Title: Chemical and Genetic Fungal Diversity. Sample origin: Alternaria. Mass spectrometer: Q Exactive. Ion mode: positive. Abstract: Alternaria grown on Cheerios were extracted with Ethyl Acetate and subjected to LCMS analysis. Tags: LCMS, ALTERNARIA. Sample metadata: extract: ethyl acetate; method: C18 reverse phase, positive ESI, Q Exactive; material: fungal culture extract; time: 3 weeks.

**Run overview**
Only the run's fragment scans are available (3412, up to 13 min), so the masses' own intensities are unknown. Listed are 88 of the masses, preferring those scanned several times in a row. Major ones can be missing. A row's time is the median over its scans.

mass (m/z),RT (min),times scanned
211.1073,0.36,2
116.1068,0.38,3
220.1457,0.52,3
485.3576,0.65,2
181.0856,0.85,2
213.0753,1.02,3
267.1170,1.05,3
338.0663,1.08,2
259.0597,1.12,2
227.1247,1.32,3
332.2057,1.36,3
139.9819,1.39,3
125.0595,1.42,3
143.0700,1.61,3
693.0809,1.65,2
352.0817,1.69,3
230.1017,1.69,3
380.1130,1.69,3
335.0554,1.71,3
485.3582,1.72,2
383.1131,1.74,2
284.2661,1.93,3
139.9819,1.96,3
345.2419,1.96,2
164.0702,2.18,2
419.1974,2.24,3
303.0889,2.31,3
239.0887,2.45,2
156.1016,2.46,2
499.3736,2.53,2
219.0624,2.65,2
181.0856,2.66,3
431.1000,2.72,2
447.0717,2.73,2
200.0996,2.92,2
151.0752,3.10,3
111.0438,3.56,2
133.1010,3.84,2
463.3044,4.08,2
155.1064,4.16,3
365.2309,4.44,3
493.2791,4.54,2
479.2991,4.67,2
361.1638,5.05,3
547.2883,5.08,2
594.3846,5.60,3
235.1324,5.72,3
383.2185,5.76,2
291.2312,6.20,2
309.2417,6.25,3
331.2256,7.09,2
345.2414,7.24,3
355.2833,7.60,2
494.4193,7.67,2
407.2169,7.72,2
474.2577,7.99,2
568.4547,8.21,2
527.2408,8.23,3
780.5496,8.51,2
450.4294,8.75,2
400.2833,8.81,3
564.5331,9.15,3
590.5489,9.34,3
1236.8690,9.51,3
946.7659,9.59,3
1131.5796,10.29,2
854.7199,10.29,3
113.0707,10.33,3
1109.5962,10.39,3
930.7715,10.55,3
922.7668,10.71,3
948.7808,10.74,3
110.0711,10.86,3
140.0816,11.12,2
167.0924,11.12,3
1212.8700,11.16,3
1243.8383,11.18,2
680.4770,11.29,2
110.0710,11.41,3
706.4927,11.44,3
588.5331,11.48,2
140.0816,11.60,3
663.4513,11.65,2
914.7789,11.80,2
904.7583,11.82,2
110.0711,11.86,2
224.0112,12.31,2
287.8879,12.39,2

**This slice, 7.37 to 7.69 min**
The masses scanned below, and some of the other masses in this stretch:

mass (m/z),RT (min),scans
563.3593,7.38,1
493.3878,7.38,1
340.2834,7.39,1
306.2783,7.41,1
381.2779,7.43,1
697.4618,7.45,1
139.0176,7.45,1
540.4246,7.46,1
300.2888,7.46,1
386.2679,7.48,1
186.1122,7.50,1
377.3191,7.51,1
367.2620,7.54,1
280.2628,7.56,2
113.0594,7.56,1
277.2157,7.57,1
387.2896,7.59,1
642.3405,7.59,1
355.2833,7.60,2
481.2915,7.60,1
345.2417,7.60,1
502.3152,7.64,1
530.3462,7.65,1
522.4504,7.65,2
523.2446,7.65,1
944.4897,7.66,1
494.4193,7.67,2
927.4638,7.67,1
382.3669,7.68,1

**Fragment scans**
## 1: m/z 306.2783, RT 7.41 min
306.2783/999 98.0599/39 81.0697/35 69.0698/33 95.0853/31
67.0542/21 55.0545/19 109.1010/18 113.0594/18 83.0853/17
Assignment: Composition C20H36NO+; not identified further. (p = 0.99)

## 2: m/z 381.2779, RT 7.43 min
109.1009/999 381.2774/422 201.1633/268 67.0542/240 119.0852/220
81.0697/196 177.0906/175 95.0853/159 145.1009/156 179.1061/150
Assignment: Composition C26H37O2+; not identified further. (p = 0.98)

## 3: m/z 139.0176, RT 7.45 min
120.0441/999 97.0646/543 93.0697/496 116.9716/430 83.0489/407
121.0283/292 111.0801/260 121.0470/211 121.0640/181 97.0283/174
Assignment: Formula: undetermined. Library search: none.

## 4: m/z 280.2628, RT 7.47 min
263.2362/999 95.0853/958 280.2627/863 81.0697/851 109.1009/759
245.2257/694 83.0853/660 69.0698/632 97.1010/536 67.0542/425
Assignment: Precursor loses NH3 to 263.2362, H2O + NH3 to 245.2257. Tentatively the lipid FA 18:2 amide (C18H33NO, [M+H]+). (p = 0.66)

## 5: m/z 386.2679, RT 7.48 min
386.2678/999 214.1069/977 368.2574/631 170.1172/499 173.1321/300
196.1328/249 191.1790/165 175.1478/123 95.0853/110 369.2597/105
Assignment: Precursor loses H2O to 368.2574. Assigned ions: 368.2574 C24H34NO2+, 196.1328 C11H18NO2+, 173.1321 C13H17+, 170.1172 C9H16NO2+. C24H36NO3+; most likely C24H35NO3 as [M+H]+. No structure assigned. (p = 0.91)

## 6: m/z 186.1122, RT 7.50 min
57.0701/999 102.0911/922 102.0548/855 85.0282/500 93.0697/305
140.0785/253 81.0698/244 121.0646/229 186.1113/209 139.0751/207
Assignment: Precursor loses C5H7NO3 to 57.0701. C9H16NO3+; most likely C9H15NO3 as [M+H]+. No structure assigned. (p = 0.79).
Structure candidates for C9H15NO3 [M+H]+, most likely first:
- CC(=O)CC(=O)NC(=O)CC(C)C (in silico) 0.07
- 2-methyl-N-(3-oxobutanoyl)butanamide, CCC(C)C(=O)NC(=O)CC(C)=O 0.06
- N-(3-oxobutanoyl)pentanamide, CCCCC(=O)NC(=O)CC(C)=O 0.04
- not listed 0.83

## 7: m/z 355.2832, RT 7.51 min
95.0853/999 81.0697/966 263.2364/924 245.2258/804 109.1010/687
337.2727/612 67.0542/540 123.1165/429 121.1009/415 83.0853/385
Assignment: Precursor loses H2O to 337.2727. C21H39O4+; most likely C21H38O4 as [M+H]+. No structure assigned. (p = 0.97)

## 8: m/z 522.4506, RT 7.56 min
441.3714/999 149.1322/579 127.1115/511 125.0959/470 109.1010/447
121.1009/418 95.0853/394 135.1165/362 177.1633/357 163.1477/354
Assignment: C32H60NO4+; most likely C32H56O4 as [M+NH4]+. No structure assigned. (p = 0.83)

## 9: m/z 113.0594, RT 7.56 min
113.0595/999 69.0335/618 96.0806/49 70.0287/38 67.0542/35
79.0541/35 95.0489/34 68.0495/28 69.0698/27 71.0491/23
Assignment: [M+H-H2O]+ of C6H10O3; best candidate, uncertain: (Hydroxyethyl)methacrylate, C=C(C)C(=O)OCCO. (p = 0.67).
Structure candidates for C6H10O3 [M+H-H2O]+, most likely first:
- (Hydroxyethyl)methacrylate, C=C(C)C(=O)OCCO 0.67
- not listed 0.33

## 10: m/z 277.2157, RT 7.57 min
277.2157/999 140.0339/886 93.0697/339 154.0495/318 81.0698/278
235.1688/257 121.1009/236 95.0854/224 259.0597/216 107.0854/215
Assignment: Precursor loses C3H6 to 235.1688. Assigned product ions: 235.1688 C15H23O2+, 95.0854 C7H11+, 93.0697 C7H9+, 81.0698 C6H9+. Composition C18H29O2+; not identified further. (p = 1.00)

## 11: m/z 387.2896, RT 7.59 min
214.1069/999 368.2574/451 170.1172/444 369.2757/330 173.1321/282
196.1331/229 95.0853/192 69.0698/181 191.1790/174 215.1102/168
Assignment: Assigned product ions: 173.1321 C13H17+, 95.0853 C7H11+. C25H39O3+; most likely C25H38O3 as [M+H]+. No structure assigned.

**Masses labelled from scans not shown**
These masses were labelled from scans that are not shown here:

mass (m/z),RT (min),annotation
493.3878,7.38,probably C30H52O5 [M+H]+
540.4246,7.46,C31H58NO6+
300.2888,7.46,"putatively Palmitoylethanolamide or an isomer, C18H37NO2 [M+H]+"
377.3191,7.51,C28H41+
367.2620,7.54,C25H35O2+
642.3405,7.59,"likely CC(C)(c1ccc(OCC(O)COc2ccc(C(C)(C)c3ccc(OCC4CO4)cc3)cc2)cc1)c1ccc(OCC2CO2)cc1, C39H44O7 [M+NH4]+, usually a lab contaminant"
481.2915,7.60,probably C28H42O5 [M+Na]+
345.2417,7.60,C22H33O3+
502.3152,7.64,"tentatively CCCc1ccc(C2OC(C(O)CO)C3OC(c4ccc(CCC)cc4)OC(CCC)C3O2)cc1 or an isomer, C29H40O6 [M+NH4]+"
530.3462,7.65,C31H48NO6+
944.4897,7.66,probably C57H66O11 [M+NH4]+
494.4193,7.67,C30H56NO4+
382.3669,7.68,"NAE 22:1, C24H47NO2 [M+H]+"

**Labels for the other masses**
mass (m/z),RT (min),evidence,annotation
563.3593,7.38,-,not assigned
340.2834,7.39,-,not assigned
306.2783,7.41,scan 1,C20H36NO+
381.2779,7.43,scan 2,C26H37O2+
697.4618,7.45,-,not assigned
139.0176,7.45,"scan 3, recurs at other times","not assigned (perhaps background, or a peak's tail)"
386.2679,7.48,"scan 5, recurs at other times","probably C24H35NO3 [M+H]+ (perhaps background, or a peak's tail)"
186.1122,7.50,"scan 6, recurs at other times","probably C9H15NO3 [M+H]+ (perhaps background, or a peak's tail)"
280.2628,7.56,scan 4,"tentatively FA 18:2 amide, C18H33NO [M+H]+"
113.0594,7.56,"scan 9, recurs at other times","tentatively (Hydroxyethyl)methacrylate, C6H10O3 [M+H-H2O]+, usually a lab contaminant (perhaps background, or a peak's tail)"
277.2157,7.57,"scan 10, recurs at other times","C18H29O2+ (perhaps background, or a peak's tail)"
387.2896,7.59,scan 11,probably C25H38O3 [M+H]+
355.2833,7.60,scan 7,probably C21H38O4 [M+H]+
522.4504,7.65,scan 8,probably C32H56O4 [M+NH4]+
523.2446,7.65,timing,probably [M+K]+ of the molecule that gives 502.3152 (C29H40O6)
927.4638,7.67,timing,probably [M+H]+ of the molecule that gives 944.4897 (C57H66O11)

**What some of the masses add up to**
- At 7.64 min, 2 masses probably come from one molecule, tentatively CCCc1ccc(C2OC(C(O)CO)C3OC(c4ccc(CCC)cc4)OC(CCC)C3O2)cc1 or an isomer (C29H40O6): 502.3152 [M+NH4]+ and 523.2446 [M+K]+.
- At 7.66 min, 2 masses probably come from one molecule, C57H66O11: 944.4897 [M+NH4]+ and 927.4638 [M+H]+.